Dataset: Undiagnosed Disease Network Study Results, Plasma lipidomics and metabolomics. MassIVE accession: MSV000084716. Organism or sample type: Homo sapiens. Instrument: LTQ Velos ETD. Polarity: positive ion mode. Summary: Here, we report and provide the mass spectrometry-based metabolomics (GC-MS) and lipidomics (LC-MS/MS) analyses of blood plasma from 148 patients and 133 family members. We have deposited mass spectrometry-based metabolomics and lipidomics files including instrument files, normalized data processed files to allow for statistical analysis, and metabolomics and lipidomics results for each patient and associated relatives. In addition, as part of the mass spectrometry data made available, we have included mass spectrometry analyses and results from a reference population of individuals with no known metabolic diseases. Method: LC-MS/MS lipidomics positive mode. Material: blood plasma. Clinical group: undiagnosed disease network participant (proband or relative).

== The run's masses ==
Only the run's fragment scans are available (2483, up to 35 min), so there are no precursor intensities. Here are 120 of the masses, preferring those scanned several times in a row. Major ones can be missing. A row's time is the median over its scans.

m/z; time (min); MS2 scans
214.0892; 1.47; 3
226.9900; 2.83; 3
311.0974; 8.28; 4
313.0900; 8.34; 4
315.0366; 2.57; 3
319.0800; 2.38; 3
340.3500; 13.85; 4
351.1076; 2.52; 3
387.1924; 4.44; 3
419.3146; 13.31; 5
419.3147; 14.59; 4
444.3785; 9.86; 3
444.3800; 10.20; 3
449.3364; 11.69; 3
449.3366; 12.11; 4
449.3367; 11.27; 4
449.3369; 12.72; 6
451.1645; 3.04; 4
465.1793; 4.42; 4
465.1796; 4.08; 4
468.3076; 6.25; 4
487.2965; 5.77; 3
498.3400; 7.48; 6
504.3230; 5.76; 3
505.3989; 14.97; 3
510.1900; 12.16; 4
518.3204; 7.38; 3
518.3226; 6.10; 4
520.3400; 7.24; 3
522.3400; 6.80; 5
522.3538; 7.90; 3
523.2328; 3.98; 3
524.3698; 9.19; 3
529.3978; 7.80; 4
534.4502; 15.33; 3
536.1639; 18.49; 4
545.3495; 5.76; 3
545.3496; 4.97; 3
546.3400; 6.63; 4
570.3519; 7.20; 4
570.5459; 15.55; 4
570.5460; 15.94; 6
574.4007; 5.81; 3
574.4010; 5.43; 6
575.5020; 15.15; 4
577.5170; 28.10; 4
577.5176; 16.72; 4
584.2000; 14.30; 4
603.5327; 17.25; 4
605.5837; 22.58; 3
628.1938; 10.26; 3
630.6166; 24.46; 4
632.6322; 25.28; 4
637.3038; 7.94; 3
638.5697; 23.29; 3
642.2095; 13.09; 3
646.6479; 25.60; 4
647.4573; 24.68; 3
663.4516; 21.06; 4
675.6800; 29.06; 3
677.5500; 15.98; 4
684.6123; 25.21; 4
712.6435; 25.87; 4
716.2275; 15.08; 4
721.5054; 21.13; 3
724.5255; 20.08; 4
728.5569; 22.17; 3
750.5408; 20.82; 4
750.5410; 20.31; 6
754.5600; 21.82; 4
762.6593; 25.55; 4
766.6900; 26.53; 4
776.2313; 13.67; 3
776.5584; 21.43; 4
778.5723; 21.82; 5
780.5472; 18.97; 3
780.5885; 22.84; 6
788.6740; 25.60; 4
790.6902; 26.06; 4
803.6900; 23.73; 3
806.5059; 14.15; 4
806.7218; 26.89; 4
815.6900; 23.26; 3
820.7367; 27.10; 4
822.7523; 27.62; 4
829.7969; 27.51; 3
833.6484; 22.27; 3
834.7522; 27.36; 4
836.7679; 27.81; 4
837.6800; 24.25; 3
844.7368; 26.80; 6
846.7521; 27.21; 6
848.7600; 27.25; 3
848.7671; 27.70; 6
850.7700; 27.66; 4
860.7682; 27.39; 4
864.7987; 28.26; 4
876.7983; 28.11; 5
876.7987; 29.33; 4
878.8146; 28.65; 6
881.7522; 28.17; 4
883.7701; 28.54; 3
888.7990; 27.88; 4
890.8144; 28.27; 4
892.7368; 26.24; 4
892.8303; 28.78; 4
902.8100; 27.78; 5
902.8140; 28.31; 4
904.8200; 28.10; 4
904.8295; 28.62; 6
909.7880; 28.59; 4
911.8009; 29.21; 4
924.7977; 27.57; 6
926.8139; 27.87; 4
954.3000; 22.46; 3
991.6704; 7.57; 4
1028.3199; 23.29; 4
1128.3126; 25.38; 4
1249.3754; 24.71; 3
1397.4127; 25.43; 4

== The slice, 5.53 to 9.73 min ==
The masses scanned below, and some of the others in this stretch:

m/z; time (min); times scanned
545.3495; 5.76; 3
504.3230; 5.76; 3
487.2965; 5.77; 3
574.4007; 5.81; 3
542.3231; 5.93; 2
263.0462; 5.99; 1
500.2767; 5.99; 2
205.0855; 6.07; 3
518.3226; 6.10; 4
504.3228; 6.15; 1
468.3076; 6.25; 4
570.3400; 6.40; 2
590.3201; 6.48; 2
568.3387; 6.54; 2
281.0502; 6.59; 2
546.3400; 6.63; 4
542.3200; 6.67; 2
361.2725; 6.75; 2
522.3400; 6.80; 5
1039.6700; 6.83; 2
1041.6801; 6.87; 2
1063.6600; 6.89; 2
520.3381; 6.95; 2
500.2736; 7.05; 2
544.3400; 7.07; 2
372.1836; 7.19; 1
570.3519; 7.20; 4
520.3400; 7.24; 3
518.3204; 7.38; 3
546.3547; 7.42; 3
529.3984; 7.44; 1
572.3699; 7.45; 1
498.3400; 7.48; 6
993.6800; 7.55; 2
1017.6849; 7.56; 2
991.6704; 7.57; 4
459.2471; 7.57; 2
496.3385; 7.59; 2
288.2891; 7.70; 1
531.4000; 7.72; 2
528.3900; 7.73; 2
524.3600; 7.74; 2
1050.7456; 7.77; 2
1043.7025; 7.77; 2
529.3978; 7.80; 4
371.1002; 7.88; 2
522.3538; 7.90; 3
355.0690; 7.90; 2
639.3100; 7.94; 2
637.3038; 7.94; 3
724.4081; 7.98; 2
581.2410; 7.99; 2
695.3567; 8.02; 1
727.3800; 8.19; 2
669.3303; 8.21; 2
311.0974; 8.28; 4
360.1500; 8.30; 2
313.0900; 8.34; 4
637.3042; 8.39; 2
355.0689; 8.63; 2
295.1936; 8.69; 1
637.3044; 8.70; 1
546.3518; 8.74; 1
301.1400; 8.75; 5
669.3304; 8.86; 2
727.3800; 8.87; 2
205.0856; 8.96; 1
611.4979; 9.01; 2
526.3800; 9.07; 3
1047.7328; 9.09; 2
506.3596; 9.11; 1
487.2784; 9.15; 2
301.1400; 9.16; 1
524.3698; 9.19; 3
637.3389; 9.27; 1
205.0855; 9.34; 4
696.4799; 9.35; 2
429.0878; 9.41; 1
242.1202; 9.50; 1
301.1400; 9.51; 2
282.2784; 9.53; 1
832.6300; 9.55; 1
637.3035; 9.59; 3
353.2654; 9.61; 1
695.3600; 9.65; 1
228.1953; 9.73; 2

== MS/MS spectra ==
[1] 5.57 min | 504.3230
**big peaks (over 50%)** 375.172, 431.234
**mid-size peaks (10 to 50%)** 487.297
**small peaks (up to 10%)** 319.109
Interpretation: Best ion formula, uncertain: C29H47NO4P+. (p = 0.59).
Structure candidates for C29H43O4P [M+NH4]+, most likely first: 0.47 CC(C)(C)c1cc2c(c(C(C)(C)C)c1)OP(=O)(O)Oc1c(cc(C(C)(C)C)cc1C(C)(C)C)C2; 0.53 not listed
Peaks: 487.297: C29H44O4P+ (NH3 lost); 431.234: C25H36O4P+ (C4H11N lost); 375.172: C21H28O4P+; 319.109: C17H20O4P+

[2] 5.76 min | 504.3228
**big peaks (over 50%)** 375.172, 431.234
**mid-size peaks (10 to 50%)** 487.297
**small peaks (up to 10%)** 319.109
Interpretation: Best ion formula, uncertain: C29H47NO4P+. (p = 0.59).
Structure candidates for C29H43O4P [M+NH4]+, most likely first: 0.47 CC(C)(C)c1cc2c(c(C(C)(C)C)c1)OP(=O)(O)Oc1c(cc(C(C)(C)C)cc1C(C)(C)C)C2; 0.53 not listed
Peaks: 487.297: C29H44O4P+ (NH3 lost); 431.234: C25H36O4P+ (C4H11N lost); 375.172: C21H28O4P+; 319.109: C17H20O4P+

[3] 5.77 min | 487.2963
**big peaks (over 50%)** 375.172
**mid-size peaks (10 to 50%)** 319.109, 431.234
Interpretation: Tentatively CC(C)(C)c1cc2c(c(C(C)(C)C)c1)OP(=O)(O)Oc1c(cc(C(C)(C)C)cc1C(C)(C)C)C2 (C29H43O4P, [M+H]+). (p = 0.53). Likely class: Organic phosphoric acids and derivatives.
Structure candidates for C29H43O4P [M+H]+, most likely first: 0.53 CC(C)(C)c1cc2c(c(C(C)(C)C)c1)OP(=O)(O)Oc1c(cc(C(C)(C)C)cc1C(C)(C)C)C2; 0.04 CC(C)(C)c1ccc2c(C(C)(C)C)c1Cc1c(C(C)(C)C)ccc(c1C(C)(C)C)OP(=O)(O)O2; 0.04 COP1(=O)Oc2c(cc(C(C)(C)C)cc2C(C)(C)C)-c2cc(C(C)(C)C)cc(C(C)(C)C)c2O1; 0.04 CC(C)(C)c1cc2c(c(C(C)(C)C)c1)Cc1c(cc(C(C)(C)C)cc1C(C)(C)C)OP(=O)(O)O2; 0.35 not listed
Peaks: 431.234: C25H36O4P+ (C4H8 lost); 375.172: C21H28O4P+; 319.109: C17H20O4P+

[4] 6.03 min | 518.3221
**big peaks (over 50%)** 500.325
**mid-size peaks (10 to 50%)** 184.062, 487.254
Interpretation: Composition C26H49NO7P+; not identified further. This scan alone may not settle the call. Some main peaks are unassigned, so the spectrum may be mixed.

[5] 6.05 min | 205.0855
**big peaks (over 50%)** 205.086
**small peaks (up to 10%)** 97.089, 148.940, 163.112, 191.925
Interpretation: Best ion formula, uncertain: C12H13O3+. This scan alone may not settle the call.

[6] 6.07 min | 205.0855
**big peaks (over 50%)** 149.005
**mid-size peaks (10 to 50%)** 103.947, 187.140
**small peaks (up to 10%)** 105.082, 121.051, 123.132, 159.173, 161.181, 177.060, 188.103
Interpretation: Best ion formula, uncertain: C12H13O3+. This scan alone may not settle the call. Some main peaks are unassigned, so the spectrum may be mixed.

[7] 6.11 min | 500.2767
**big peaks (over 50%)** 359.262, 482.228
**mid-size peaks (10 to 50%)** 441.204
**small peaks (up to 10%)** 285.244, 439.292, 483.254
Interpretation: Best ion formula, uncertain: C25H43NO7P+. This scan alone may not settle the call. Some main peaks are unassigned, so the spectrum may be mixed.

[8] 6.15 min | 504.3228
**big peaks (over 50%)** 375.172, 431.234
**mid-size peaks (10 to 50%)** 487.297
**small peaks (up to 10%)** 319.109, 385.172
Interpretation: Best ion formula, uncertain: C29H47NO4P+. (p = 0.59).
Structure candidates for C29H43O4P [M+NH4]+, most likely first: 0.47 CC(C)(C)c1cc2c(c(C(C)(C)C)c1)OP(=O)(O)Oc1c(cc(C(C)(C)C)cc1C(C)(C)C)C2; 0.53 not listed
Peaks: 487.297: C29H44O4P+ (NH3 lost); 431.234: C25H36O4P+ (C4H11N lost); 375.172: C21H28O4P+; 319.109: C17H20O4P+

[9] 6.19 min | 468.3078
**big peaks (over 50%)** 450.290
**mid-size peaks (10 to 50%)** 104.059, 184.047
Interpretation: Composition C22H47NO7P+; not identified further. This scan alone may not settle the call.

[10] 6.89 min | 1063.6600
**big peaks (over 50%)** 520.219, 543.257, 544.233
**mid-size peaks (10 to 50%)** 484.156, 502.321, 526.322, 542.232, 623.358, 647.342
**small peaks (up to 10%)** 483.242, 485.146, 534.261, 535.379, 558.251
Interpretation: Best ion formula, uncertain: C52H100N2NaO14P2+. The selected precursor is its M+2 isotope peak.

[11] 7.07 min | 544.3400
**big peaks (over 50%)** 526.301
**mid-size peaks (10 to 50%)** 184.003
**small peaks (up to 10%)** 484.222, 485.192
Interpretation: Composition C28H51NO7P+; not identified further. This scan alone may not settle the call.

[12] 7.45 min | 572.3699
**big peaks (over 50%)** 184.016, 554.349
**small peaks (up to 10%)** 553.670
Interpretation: Best ion formula, uncertain: C30H55NO7P+. (p = 0.50).
Peaks: 184.016: C7H7NO3P+

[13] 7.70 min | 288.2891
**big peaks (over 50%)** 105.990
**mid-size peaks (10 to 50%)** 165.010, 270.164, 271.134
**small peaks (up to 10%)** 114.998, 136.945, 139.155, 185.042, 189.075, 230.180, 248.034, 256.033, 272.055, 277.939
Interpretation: Best ion formula, uncertain: C17H38NO2+.

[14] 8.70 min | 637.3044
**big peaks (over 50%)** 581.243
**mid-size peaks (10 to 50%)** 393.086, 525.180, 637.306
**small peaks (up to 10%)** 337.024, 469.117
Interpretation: Neutral losses: C4H8 to 581.243. Candidate ion formulas, none certain: C27H50NaO15+ 0.20.

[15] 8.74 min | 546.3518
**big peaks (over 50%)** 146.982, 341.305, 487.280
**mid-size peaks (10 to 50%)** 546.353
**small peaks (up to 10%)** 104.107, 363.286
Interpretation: Likely the lipid LPC 18:0 (C26H54NO7P, [M+Na]+). (p = 0.74).
Peaks: 546.353: precursor; 487.280: C23H45NaO7P+ (C3H9N lost); 341.305: C21H41O3+; 146.982: C2H5NaO4P+

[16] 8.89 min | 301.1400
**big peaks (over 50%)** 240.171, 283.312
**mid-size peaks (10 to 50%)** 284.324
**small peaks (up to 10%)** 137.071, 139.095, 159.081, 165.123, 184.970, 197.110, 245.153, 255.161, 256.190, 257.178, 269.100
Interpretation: Composition C16H22NaO4+; not identified further. This scan alone may not settle the call.

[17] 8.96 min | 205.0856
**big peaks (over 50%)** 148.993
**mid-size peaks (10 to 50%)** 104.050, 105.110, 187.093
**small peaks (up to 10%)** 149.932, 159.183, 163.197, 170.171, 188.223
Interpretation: Best ion formula, uncertain: C12H13O3+. This scan alone may not settle the call. Some main peaks are unassigned, so the spectrum may be mixed.

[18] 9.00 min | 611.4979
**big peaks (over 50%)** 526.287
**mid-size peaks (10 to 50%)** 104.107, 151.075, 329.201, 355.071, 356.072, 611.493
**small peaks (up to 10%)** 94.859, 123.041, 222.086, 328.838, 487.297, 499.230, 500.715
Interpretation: By mass alone: 151.075 C9H11O2+, 104.107 C5H14NO+.

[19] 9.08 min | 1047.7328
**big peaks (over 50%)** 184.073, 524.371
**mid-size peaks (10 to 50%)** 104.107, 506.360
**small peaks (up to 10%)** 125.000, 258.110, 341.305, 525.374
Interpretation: Composition C52H109N2O14P2+; not identified further. (p = 0.99). Likely class: Glycerophospholipids.
Peaks: 506.360: C26H53NO6P+; 184.073: C5H15NO4P+; 104.107: C5H14NO+

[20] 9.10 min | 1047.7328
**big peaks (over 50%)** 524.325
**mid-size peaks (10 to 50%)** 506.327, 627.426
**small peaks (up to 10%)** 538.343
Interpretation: Composition C52H109N2O14P2+; not identified further. This scan alone may not settle the call. Some main peaks are unassigned, so the spectrum may be mixed.

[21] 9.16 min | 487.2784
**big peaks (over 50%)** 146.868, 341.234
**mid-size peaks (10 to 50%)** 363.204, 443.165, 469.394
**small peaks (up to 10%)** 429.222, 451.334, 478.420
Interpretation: Best ion formula, uncertain: C23H45NaO7P+. This scan alone may not settle the call.

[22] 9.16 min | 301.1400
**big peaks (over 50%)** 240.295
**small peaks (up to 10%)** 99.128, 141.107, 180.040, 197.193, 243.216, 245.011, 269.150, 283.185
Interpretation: Composition C16H22NaO4+; not identified further. Another ion of the same compound would help confirm this.

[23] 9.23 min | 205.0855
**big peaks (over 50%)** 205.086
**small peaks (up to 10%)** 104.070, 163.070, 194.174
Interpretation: Best ion formula, uncertain: C12H13O3+. This scan alone may not settle the call.

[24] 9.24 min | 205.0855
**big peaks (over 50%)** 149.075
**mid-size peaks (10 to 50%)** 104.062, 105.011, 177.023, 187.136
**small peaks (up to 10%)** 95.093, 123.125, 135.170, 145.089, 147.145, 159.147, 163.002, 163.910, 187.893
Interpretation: Best ion formula, uncertain: C12H13O3+. This scan alone may not settle the call. Some main peaks are unassigned, so the spectrum may be mixed.

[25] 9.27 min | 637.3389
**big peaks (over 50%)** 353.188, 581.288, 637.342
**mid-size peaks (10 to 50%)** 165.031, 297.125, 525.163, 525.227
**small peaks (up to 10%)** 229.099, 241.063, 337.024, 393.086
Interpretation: Candidate ion formulas, none certain: C36H50N2O6P+ 0.11.

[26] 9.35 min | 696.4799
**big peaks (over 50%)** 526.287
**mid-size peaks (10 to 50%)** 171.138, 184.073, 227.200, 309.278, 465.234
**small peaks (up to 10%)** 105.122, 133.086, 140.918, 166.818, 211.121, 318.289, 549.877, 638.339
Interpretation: By mass alone: 171.138 C10H19O2+, 133.086 C6H13O3+.

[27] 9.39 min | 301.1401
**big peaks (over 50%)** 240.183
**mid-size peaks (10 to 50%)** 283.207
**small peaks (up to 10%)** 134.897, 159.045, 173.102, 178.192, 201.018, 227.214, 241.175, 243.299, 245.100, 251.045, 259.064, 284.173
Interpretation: Composition C16H22NaO4+; not identified further. Another ion of the same compound would help confirm this.

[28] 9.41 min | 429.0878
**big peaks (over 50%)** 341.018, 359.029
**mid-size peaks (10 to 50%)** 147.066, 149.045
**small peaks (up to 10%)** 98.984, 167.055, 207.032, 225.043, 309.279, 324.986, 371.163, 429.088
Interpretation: Reads as siloxane background ion. (p = 0.95)

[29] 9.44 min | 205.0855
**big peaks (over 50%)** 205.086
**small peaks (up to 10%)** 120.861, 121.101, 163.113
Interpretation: Best ion formula, uncertain: C12H13O3+.

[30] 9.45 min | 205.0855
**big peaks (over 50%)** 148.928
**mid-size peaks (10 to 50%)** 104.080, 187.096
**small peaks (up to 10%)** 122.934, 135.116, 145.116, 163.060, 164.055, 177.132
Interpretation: Best ion formula, uncertain: C12H13O3+. This scan alone may not settle the call. Some main peaks are unassigned, so the spectrum may be mixed.

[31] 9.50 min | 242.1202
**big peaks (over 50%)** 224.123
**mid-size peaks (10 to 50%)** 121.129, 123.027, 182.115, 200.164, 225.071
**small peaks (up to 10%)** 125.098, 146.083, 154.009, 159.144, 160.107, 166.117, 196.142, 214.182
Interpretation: Best ion formula, uncertain: C12H20NO2S+. This scan alone may not settle the call. Some main peaks are unassigned, so the spectrum may be mixed.

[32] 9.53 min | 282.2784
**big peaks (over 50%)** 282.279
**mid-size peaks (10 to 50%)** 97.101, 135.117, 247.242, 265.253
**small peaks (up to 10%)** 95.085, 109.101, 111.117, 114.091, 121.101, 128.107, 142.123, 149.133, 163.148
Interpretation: Tentatively the lipid FA 18:1 amide (C18H35NO, [M+H]+). (p = 0.50).
Peaks: 282.279: precursor; 265.253: C18H33O+ (NH3 lost); 247.242: C18H31+ (H2O + NH3 lost); 149.133: C11H17+; 142.123: C8H16NO+; 135.117: C10H15+; 128.107: C7H14NO+; 121.101: C9H13+; 114.091: C6H12NO+; 111.117: C8H15+; 109.101: C8H13+; 97.101: C7H13+; 95.085: C7H11+

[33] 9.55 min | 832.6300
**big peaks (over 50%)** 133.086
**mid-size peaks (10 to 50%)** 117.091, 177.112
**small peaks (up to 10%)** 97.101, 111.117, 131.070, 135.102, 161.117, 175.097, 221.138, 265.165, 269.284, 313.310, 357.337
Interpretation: [M+NH4]+ of C42H86O14; a weak lead is CCCCCCCCCCCCCCCCOCCOCCOCCOCCOCCOCCOCCOCCOCCOCCOCCOCCOCCO or something close to it. (p = 0.56). Likely class: Organooxygen compounds.
Peaks: 313.310: C20H41O2+; 221.138: C10H21O5+; 177.112: C8H17O4+; 175.097: C8H15O4+; 133.086: C6H13O3+; 131.070: C6H11O3+; 117.091: C6H13O2+; 111.117: C8H15+; 97.101: C7H13+

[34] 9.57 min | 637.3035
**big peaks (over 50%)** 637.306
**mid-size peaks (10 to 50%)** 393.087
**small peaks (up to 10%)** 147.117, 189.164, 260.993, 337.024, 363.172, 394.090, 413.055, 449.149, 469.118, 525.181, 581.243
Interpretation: Neutral losses: C4H8 to 581.243. By mass alone: 147.117 C11H15+.

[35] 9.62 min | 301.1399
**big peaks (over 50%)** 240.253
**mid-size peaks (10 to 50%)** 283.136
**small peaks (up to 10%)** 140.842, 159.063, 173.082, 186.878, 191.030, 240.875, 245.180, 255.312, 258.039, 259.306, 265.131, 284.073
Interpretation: Composition C16H22NaO4+; not identified further. Another ion of the same compound would help confirm this.

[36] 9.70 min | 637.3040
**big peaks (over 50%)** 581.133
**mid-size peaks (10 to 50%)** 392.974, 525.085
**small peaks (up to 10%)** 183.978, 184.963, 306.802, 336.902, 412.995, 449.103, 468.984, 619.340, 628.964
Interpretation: Best ion formula, uncertain: C33H51O8P2+. This scan alone may not settle the call.

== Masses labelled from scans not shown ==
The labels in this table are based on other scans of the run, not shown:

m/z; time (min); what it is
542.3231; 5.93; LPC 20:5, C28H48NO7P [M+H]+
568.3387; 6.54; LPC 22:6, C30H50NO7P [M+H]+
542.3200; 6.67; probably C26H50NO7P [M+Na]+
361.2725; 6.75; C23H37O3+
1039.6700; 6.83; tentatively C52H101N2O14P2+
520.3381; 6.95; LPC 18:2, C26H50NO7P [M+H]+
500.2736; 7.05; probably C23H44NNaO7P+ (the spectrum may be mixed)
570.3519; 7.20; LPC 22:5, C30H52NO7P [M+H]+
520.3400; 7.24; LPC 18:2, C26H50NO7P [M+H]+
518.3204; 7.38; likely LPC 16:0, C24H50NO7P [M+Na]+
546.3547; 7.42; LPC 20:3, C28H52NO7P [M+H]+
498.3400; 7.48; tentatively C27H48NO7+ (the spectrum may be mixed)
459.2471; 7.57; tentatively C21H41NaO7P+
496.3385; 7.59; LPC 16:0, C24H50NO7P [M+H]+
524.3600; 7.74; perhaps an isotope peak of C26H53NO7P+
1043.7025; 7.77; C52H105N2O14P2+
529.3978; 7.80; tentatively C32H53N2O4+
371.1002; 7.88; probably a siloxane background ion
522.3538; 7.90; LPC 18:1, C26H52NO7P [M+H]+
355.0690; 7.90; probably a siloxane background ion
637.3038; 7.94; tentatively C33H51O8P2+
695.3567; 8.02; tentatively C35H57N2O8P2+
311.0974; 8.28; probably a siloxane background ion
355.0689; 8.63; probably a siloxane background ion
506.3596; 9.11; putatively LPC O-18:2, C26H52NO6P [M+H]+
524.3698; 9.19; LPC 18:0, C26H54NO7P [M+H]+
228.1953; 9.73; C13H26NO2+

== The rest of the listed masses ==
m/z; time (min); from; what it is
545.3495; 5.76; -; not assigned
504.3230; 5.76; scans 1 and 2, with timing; probably [M+NH4]+ of the molecule that gives 487.2965 (C29H43O4P), usually a lab contaminant
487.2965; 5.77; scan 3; tentatively CC(C)(C)c1cc2c(c(C(C)(C)C)c1)OP(=O)(O)Oc1c(cc(C(C)(C)C)cc1C(C)(C)C)C2, C29H43O4P [M+H]+, usually a lab contaminant
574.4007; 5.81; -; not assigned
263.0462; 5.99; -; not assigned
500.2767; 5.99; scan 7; tentatively C25H43NO7P+ (the spectrum may be mixed)
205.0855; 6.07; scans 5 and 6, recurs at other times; tentatively C12H13O3+ (perhaps background, or a peak's tail)
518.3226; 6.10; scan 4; probably C26H49NO7P+ (the spectrum may be mixed)
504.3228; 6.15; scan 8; tentatively C29H47NO4P+
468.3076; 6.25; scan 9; probably C22H47NO7P+
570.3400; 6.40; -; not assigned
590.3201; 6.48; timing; probably [M+Na]+ of the molecule that gives 568.3387 (LPC 22:6)
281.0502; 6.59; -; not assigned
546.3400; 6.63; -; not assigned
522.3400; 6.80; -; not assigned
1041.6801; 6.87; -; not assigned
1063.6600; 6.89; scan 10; perhaps an isotope peak of C52H100N2NaO14P2+
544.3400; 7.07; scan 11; probably C28H51NO7P+
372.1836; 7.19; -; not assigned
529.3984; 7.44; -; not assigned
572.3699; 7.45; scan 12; tentatively C30H55NO7P+
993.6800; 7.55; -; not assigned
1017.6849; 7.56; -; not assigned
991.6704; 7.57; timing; probably [2M+H]+ of the molecule that gives 496.3385 (LPC 16:0)
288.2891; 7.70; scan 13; tentatively C17H38NO2+
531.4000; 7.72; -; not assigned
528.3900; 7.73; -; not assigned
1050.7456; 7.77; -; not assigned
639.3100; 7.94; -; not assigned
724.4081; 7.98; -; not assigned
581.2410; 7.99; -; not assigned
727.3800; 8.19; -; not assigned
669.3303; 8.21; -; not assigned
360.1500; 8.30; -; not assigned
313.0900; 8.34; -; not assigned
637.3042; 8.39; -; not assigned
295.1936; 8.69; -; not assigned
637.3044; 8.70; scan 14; not assigned
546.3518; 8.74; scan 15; likely LPC 18:0, C26H54NO7P [M+Na]+
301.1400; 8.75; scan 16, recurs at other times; probably C16H22NaO4+ (perhaps background, or a peak's tail)
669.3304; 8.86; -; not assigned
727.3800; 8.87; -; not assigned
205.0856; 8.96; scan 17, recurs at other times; tentatively C12H13O3+ (the spectrum may be mixed) (perhaps background, or a peak's tail)
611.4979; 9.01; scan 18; not assigned
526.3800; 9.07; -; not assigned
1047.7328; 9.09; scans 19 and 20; C52H109N2O14P2+
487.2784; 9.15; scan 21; tentatively C23H45NaO7P+
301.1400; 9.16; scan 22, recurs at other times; probably C16H22NaO4+ (perhaps background, or a peak's tail)
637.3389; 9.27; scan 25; not assigned
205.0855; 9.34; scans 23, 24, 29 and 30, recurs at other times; tentatively C12H13O3+ (perhaps background, or a peak's tail)
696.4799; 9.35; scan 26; not assigned
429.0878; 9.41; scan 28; probably a siloxane background ion
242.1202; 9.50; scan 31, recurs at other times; tentatively C12H20NO2S+ (the spectrum may be mixed) (perhaps background, or a peak's tail)
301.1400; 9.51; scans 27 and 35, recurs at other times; probably C16H22NaO4+ (perhaps background, or a peak's tail)
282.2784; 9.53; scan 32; tentatively FA 18:1 amide, C18H35NO [M+H]+, usually a lab contaminant
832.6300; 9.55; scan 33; tentatively CCCCCCCCCCCCCCCCOCCOCCOCCOCCOCCOCCOCCOCCOCCOCCOCCOCCOCCO or an isomer, C42H86O14 [M+NH4]+, usually a lab contaminant
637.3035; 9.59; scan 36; tentatively C33H51O8P2+
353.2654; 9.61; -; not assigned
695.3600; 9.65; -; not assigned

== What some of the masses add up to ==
- At 5.77 min, 2 masses probably come from one molecule, tentatively CC(C)(C)c1cc2c(c(C(C)(C)C)c1)OP(=O)(O)Oc1c(cc(C(C)(C)C)cc1C(C)(C)C)C2 (C29H43O4P), usually a lab contaminant: 487.2965 [M+H]+ and 504.3230 [M+NH4]+.
- At 6.54 min, 2 masses probably come from one molecule, LPC 22:6 (C30H50NO7P): 568.3387 [M+H]+ and 590.3201 [M+Na]+.
- At 7.59 min, 2 masses probably come from one molecule, LPC 16:0 (C24H50NO7P): 496.3385 [M+H]+ and 991.6704 [2M+H]+.